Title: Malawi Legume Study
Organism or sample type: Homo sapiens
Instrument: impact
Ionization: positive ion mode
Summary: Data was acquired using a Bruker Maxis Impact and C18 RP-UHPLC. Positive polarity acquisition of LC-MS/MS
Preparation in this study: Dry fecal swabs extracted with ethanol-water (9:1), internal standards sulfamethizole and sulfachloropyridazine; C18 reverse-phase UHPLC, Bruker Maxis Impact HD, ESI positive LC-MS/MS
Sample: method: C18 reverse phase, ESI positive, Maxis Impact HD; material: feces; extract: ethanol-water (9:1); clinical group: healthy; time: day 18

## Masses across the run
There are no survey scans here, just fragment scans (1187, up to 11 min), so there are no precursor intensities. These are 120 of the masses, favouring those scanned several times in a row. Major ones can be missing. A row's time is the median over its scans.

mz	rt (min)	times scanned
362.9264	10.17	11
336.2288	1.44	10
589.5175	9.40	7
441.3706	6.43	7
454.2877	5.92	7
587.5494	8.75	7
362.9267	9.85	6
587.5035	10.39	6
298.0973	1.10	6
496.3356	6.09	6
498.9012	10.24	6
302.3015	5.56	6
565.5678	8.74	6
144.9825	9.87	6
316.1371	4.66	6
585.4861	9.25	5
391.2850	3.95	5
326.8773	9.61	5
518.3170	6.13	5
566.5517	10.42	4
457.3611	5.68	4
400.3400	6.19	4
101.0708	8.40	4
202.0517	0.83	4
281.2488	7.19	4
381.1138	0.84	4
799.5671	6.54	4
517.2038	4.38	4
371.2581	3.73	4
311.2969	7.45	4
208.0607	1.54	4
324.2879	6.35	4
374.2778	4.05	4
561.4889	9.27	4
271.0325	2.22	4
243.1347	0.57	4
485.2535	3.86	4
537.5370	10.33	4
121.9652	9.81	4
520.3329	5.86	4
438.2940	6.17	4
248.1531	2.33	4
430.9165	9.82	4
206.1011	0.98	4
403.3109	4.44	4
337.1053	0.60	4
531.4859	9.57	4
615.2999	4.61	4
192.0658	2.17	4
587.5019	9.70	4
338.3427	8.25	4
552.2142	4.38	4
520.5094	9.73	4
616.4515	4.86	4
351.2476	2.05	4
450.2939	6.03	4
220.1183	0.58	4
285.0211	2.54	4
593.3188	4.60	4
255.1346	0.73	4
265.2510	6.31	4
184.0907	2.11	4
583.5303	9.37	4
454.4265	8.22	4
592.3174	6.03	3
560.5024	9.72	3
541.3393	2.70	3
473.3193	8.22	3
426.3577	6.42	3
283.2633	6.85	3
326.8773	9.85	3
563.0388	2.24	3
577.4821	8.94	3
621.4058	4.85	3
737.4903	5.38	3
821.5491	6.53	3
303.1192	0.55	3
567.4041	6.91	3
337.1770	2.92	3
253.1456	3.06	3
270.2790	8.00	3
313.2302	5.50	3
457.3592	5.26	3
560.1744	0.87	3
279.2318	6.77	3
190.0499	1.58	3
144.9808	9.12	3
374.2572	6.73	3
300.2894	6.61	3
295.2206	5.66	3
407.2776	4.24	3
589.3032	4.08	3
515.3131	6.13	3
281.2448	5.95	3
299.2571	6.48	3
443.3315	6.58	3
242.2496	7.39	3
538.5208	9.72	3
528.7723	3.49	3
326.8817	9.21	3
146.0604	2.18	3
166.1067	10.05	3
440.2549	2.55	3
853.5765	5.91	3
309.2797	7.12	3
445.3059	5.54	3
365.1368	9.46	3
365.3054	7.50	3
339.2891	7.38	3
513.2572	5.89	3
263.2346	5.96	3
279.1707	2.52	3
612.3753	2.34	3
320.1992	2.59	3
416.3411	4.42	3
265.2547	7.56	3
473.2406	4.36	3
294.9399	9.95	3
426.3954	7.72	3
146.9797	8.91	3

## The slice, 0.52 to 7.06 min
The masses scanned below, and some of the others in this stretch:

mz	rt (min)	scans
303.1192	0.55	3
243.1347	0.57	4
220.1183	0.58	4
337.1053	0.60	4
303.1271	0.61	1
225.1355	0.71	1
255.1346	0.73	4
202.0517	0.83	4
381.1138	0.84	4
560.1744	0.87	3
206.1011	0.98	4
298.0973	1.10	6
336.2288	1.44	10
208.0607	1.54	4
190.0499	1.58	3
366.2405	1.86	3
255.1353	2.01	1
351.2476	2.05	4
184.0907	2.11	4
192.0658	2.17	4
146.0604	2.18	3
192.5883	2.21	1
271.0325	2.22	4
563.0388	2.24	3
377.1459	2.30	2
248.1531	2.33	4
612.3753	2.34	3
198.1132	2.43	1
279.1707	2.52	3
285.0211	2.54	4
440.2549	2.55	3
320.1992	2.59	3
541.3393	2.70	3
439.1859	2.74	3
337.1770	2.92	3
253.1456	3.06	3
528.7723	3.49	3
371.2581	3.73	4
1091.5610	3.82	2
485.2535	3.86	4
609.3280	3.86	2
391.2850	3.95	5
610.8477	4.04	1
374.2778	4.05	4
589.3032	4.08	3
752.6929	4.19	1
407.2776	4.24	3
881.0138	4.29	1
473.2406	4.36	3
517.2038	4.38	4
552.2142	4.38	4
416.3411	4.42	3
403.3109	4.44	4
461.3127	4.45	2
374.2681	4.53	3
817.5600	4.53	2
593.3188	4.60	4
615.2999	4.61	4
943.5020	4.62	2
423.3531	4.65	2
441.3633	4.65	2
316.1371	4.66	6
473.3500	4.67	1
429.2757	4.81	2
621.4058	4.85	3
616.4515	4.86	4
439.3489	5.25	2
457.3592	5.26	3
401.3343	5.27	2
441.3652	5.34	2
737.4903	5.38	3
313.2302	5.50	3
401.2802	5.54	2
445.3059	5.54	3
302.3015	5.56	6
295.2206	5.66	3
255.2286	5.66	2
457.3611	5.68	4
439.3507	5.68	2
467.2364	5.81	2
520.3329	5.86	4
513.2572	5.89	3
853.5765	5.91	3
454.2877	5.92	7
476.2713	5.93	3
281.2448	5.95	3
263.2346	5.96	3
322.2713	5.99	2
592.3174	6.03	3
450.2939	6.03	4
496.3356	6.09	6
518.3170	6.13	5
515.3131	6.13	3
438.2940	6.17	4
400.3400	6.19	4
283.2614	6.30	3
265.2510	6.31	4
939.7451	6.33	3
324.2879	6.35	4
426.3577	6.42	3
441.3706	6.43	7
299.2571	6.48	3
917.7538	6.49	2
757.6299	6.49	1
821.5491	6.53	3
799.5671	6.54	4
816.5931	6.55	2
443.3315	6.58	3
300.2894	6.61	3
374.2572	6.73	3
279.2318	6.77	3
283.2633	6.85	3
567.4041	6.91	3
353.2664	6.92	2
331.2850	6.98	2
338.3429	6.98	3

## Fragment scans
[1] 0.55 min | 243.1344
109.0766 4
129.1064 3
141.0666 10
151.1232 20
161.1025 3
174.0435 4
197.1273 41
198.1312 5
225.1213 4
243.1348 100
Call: Ion C11H19N2O4+, likely [M+H]+ of C11H18N2O4; structure open. Estimated probability 0.90. Class: Carboxylic acids and derivatives.
Possible structures for C11H18N2O4 [M+H]+ (probability):
- 0.11 CC(C)CC(NC(CCC#N)C(=O)O)C(=O)O (in silico)
- 0.03 CC(C)CC(NC1=NC(C(=O)O)CC1)C(=O)O (in silico)
- 0.86 something else
Annotated peaks:
- 109.0766 = C6H9N2+
- 141.0666 = C6H9N2O2+
- 151.1232 = C9H15N2+
- 197.1273 = C10H17N2O2+
- 243.1348 = C11H19N2O4+ precursor

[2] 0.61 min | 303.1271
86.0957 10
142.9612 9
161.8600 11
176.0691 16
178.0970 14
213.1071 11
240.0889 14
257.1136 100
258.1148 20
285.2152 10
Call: By mass alone: 86.0957 C5H12N+.

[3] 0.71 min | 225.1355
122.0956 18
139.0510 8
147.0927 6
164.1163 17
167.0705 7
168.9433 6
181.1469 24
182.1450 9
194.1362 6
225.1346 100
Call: Ion formula probably C10H17N4O2+. The call may need more than this one scan.

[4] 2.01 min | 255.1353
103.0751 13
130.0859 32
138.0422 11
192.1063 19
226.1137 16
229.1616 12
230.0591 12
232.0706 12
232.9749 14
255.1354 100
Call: Unknown.

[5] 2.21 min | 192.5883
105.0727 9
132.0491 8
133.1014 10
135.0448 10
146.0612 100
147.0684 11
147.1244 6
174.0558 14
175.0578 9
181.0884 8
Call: No annotation.

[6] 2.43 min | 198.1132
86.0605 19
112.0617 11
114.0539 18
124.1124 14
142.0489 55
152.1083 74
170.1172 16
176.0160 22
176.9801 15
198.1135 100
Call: Composition C10H16NO3+; not identified further. Estimated probability 0.92.
Annotated peaks:
- 86.0605 = C4H8NO+
- 114.0539 = C5H8NO2+
- 124.1124 = C8H14N+
- 142.0489 = C6H8NO3+
- 152.1083 = C9H14NO+
- 170.1172 = C9H16NO2+
- 198.1135 = C10H16NO3+ precursor

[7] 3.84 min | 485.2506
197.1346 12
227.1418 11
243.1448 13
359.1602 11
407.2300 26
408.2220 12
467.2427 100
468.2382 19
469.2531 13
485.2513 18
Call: Ion formula probably C28H37O7+. A better scan would help confirm this. Estimated probability 0.73.
Annotated peaks:
- 227.1418 = C16H19O+
- 467.2427 = C28H35O6+
- 485.2513 = C28H37O7+ precursor

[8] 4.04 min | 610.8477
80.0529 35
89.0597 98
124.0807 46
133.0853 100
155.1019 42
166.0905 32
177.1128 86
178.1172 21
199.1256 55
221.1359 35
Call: By mass alone: 89.0597 C4H9O2+.

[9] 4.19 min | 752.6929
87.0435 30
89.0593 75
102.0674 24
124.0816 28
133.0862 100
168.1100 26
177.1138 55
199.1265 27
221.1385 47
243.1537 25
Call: By mass alone: 89.0593 C4H9O2+, 87.0435 C4H7O2+.

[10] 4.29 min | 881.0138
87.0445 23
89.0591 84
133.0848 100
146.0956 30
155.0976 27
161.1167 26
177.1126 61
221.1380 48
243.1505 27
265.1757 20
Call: By mass alone: 89.0591 C4H9O2+, 87.0445 C4H7O2+.

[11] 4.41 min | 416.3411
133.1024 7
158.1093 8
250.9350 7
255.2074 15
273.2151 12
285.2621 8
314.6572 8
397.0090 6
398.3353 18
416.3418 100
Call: By mass alone: 133.1024 C10H13+.

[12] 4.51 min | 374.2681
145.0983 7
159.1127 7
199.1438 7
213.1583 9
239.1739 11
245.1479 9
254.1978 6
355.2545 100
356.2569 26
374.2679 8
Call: Ion formula probably C23H36NO3+. A better scan would help confirm this. Much of the strong signal is not assigned to this ion.

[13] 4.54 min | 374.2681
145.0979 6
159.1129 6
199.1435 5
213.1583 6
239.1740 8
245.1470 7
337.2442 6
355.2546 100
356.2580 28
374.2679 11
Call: Ion formula probably C23H36NO3+. A better scan would help confirm this. Much of the strong signal is not assigned to this ion.

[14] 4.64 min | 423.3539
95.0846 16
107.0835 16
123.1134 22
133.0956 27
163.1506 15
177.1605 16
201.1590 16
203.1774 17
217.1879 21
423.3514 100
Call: No confident match or formula.

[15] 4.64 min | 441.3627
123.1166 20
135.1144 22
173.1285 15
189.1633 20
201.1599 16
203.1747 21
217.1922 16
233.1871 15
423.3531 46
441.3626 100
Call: Precursor loses H2O to 423.3531. By mass alone: 123.1166 C9H15+.

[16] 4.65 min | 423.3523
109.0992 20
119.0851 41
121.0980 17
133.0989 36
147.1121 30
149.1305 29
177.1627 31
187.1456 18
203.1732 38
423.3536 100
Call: By mass alone: 147.1121 C6H15N2O2+.

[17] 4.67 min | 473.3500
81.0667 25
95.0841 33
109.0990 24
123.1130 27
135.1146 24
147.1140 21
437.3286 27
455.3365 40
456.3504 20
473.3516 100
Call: Precursor loses 2 H2O to 437.3286.

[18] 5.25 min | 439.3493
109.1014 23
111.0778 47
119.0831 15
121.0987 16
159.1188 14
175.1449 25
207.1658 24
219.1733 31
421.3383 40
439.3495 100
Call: Precursor loses H2O to 421.3383. By mass alone: 109.1014 C8H13+.

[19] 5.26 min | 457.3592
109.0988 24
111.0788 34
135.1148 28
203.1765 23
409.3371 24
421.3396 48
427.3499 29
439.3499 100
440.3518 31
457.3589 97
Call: Precursor loses H2O to 439.3499, CH2O to 427.3499, 2 H2O to 421.3396.

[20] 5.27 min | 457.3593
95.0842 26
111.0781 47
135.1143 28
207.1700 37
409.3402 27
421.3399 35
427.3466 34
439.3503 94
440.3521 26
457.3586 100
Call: Precursor loses H2O to 439.3503, CH2O to 427.3466, 2 H2O to 421.3399.

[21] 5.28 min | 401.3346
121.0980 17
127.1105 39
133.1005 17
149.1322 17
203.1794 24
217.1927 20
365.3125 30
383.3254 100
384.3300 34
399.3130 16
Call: Ion formula probably C22H45N2O4+. A better scan would help confirm this. Estimated probability 0.77.
Annotated peaks:
- 121.0980 = C4H13N2O2+
- 133.1005 = C10H13+
- 149.1322 = C11H17+
- 203.1794 = C15H23+
- 217.1927 = C11H25N2O2+
- 383.3254 = C22H43N2O3+

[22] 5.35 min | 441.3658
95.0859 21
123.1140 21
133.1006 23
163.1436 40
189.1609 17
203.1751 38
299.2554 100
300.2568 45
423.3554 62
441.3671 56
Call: Precursor loses H2O to 423.3554. By mass alone: 163.1436 C7H19N2O2+, 95.0859 C7H11+.

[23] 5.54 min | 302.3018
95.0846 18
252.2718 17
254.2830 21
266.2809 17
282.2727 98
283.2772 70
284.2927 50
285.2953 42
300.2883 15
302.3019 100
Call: Precursor loses H2O to 284.2927, 2 H2O to 266.2809.

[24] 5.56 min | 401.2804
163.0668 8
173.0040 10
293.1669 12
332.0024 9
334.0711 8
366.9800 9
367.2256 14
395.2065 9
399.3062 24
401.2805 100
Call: Ion formula probably C24H37N2O3+.

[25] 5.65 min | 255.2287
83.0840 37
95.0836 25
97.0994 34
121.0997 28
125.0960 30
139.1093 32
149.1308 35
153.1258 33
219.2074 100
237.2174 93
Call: Precursor loses H2O to 237.2174, 2 H2O to 219.2074.

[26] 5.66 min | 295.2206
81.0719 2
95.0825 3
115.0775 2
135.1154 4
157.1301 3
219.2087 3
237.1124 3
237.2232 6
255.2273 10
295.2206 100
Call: No confident match or formula.

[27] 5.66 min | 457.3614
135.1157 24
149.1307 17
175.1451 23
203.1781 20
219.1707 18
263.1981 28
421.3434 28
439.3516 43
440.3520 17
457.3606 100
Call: Precursor loses H2O to 439.3516.

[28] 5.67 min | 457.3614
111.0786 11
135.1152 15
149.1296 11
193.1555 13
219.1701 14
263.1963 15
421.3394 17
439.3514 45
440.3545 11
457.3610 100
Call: Precursor loses H2O to 439.3514, 2 H2O to 421.3394.

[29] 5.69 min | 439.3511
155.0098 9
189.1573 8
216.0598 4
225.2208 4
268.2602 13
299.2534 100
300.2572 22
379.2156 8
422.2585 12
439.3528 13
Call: Unknown.

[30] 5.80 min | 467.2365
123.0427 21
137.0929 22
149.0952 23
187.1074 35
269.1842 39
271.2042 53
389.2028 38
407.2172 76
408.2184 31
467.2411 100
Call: Precursor loses C2H4O2 to 407.2172.

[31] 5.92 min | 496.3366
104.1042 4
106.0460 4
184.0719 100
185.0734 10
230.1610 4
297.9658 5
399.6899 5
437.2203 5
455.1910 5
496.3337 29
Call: Composition C24H51NO7P+; not identified further. A better scan would help confirm this. Estimated probability 0.94.

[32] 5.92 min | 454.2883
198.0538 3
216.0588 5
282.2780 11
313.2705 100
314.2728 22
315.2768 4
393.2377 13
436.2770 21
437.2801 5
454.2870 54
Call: Precursor loses H2O to 436.2770, C2H8NO4P to 313.2705. Candidate ion formulas, none certain: C21H41N3NaO6+ 0.16.

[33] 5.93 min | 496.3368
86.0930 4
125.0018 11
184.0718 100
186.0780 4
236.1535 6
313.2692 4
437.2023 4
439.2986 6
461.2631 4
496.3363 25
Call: Ion formula probably C24H51NO7P+. Estimated probability 0.58.

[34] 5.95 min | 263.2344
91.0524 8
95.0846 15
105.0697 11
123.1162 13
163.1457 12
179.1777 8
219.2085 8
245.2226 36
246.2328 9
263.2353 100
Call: Composition C16H32NaO+; not identified further. A better scan would help confirm this. Estimated probability 0.95.
Annotated peaks:
- 95.0846 = C7H11+
- 123.1162 = C9H15+
- 263.2353 = C16H32NaO+ precursor

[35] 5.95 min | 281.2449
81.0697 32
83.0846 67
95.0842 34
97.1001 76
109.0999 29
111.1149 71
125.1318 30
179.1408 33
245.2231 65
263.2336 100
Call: Precursor loses H2O to 263.2336, 2 H2O to 245.2231. By mass alone: 125.1318 C9H17+, 97.1001 C7H13+, 83.0846 C6H11+, 81.0697 C6H9+.

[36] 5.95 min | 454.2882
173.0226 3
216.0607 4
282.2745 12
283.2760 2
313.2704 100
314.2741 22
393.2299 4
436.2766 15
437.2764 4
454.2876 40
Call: Precursor loses H2O to 436.2766, C2H8NO4P to 313.2704.

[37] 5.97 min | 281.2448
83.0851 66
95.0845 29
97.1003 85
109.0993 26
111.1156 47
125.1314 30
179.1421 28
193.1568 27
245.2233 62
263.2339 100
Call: Precursor loses H2O to 263.2339, 2 H2O to 245.2233. By mass alone: 125.1314 C9H17+, 97.1003 C7H13+. Candidate ion formulas, none certain: C16H34NaO2+ 0.16.

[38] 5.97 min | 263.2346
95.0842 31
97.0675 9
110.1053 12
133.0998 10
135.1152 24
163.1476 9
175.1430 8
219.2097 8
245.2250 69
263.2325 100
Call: Composition C16H32NaO+; not identified further. A better scan would help confirm this. Estimated probability 0.95.

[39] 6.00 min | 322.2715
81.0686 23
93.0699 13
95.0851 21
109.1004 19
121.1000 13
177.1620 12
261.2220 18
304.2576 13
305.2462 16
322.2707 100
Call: Ion formula probably C18H37NNaO2+. Estimated probability 0.68.
Possible structures for C18H37NO2 [M+Na]+ (probability):
- 0.16 Palmitoylethanolamide, CCCCCCCCCCCCCCCC(=O)NCCO
- 0.84 something else
Annotated peaks:
- 93.0699 = C7H9+
- 95.0851 = C7H11+
- 109.1004 = C8H13+
- 305.2462 = C18H34NaO2+
- 322.2707 = C18H37NNaO2+ precursor

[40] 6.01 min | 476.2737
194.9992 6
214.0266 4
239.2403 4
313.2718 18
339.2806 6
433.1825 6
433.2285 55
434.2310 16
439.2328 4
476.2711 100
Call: Composition C21H44NNaO7P+; not identified further.

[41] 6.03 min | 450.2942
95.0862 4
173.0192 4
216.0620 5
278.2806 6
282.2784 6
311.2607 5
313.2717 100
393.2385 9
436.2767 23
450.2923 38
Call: Ion formula probably C22H45NO6P+. A better scan would help confirm this. Estimated probability 0.82.
Annotated peaks:
- 95.0862 = C7H11+
- 216.0620 = C5H15NO6P+
- 282.2784 = C18H36NO+
- 311.2607 = C19H35O3+
- 313.2717 = C19H37O3+
- 393.2385 = C19H38O6P+

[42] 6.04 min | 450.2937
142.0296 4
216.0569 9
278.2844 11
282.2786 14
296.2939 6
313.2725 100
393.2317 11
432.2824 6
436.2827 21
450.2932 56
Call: Candidate ion formulas, none certain: C24H40N3O5+ 0.12.

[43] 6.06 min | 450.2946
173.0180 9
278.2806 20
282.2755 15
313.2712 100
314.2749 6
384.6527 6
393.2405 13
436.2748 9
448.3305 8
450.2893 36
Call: Ion formula probably C22H45NO6P+. A better scan would help confirm this.

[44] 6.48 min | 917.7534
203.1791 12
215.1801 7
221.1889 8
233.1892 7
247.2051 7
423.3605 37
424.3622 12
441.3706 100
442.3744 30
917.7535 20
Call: Composition C60H101O6+; not identified further. Estimated probability 0.97.
Annotated peaks:
- 203.1791 = C15H23+
- 215.1801 = C16H23+
- 221.1889 = C15H25O+
- 233.1892 = C16H25O+
- 247.2051 = C17H27O+
- 423.3605 = C30H47O+
- 441.3706 = C30H49O2+
- 917.7535 = C60H101O6+ precursor

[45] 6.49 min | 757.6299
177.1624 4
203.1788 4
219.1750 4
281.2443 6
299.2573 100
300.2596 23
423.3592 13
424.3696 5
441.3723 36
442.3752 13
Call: Composition C48H85O6+; not identified further. Estimated probability 0.92.
Annotated peaks:
- 299.2573 = C18H35O3+
- 423.3592 = C30H47O+
- 441.3723 = C30H49O2+

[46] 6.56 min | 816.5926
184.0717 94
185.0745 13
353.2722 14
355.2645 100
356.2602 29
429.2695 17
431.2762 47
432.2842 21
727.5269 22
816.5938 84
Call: Level 3: PC O-40:8 | C48H82NO7P | [M+H]+.
Annotated peaks:
- 355.2645 = C24H35O2+
- 356.2602 = C23H34NO2+
- 727.5269 = C48H72O3P+
- 816.5938 = C48H83NO7P+ precursor

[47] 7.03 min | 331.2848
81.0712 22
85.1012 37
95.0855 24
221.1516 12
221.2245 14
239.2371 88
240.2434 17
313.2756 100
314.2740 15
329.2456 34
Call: Level 3: C19H38O4 | [M+H]+ | MG 16:0 or isomer. Alternative with the same formula: Ceratodictyol. Class: monoacylglycerol.
Annotated peaks:
- 81.0712 = C6H9+
- 85.1012 = C6H13+
- 95.0855 = C7H11+
- 239.2371 = C16H31O+
- 313.2756 = C19H37O3+

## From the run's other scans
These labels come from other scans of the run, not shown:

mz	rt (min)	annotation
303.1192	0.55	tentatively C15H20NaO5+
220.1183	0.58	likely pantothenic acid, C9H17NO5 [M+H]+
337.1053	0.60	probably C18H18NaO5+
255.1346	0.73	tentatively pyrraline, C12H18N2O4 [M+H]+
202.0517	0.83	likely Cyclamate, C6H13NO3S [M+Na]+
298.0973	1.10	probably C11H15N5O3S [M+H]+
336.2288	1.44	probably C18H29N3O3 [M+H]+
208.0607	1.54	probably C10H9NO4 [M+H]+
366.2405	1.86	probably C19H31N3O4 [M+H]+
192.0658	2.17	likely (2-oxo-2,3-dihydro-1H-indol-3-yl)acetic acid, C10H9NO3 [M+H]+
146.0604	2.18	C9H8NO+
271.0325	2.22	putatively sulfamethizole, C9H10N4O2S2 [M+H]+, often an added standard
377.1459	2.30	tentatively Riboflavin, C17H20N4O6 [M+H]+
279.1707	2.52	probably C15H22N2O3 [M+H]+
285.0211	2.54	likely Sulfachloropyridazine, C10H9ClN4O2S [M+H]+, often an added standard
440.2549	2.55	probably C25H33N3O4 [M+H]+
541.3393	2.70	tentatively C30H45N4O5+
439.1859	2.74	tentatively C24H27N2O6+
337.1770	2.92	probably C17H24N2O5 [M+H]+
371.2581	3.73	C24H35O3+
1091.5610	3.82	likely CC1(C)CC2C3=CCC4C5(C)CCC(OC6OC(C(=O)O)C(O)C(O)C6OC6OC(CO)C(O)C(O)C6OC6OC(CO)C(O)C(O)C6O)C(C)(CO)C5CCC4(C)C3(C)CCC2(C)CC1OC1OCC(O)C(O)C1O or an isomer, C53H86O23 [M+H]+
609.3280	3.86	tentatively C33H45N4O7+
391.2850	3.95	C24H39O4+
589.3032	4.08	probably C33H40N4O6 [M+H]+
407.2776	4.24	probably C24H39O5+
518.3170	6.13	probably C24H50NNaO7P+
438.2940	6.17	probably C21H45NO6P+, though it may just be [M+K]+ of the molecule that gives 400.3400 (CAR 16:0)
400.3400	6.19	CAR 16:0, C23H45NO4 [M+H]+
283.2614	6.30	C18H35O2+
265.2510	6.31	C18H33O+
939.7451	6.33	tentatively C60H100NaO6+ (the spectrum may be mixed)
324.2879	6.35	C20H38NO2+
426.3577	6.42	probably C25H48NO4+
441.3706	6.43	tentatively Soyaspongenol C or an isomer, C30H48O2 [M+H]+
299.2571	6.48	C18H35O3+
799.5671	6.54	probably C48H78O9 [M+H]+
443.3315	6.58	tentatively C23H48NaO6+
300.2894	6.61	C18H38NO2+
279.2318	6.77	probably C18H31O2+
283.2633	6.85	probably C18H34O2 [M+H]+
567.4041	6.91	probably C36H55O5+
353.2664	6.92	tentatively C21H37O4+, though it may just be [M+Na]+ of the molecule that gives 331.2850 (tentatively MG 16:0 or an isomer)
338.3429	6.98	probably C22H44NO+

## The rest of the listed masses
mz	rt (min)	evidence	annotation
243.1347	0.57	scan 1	probably C11H18N2O4 [M+H]+
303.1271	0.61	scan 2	unknown
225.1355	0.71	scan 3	tentatively C10H17N4O2+
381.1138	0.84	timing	probably [2M+Na]+ of the molecule that gives 202.0517 (likely Cyclamate)
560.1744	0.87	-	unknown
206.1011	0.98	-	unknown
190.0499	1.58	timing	probably [M+H-H2O]+ of the molecule that gives 208.0607 (C10H9NO4)
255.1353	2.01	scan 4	unknown
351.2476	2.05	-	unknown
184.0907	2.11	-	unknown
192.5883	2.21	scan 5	unknown
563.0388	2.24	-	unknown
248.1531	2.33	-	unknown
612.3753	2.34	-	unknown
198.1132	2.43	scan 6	C10H16NO3+
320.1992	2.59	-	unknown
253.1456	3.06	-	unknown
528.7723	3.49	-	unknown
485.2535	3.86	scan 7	tentatively C28H37O7+
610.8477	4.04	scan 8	unknown
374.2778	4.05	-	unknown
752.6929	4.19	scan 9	unknown
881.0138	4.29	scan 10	unknown
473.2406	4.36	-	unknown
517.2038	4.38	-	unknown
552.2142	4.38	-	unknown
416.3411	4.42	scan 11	unknown
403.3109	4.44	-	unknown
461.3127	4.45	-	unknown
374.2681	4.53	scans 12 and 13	tentatively C23H36NO3+ (the spectrum may be mixed)
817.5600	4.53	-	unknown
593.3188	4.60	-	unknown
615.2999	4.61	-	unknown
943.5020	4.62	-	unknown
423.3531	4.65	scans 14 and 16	unknown
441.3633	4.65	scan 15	unknown
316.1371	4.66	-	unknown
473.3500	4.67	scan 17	unknown
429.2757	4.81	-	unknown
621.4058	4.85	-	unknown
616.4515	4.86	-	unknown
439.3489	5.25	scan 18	unknown
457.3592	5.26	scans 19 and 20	unknown
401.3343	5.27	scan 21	tentatively C22H45N2O4+
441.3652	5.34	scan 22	unknown
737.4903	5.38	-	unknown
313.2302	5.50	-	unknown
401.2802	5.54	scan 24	tentatively C24H37N2O3+
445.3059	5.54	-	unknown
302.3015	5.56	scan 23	unknown
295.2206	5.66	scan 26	unknown
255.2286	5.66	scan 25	unknown
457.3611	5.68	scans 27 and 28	unknown
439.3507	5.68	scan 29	unknown
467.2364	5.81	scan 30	unknown
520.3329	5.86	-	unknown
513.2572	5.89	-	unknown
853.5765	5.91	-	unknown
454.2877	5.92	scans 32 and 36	unknown
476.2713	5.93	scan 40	probably C21H44NNaO7P+
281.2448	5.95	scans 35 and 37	unknown
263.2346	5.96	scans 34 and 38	probably C16H32NaO+
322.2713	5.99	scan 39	tentatively C18H37NNaO2+
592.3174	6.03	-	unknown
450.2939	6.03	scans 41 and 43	tentatively C22H45NO6P+
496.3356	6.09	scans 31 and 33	probably C24H51NO7P+
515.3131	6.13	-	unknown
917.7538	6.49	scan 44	C60H101O6+
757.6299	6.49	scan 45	C48H85O6+
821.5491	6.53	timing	probably [M+Na]+ of the molecule that gives 799.5671 (C48H78O9)
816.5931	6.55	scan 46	PC O-40:8, C48H82NO7P [M+H]+
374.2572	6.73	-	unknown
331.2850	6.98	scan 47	tentatively MG 16:0 or an isomer, C19H38O4 [M+H]+

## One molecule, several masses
- At 0.83 min, 2 masses probably come from one molecule, likely Cyclamate (C6H13NO3S): 202.0517 [M+Na]+ and 381.1138 [2M+Na]+.
- At 1.54 min, 2 masses probably come from one molecule, C10H9NO4: 208.0607 [M+H]+ and 190.0499 [M+H-H2O]+.
- At 6.54 min, 2 masses probably come from one molecule, C48H78O9: 799.5671 [M+H]+ and 821.5491 [M+Na]+.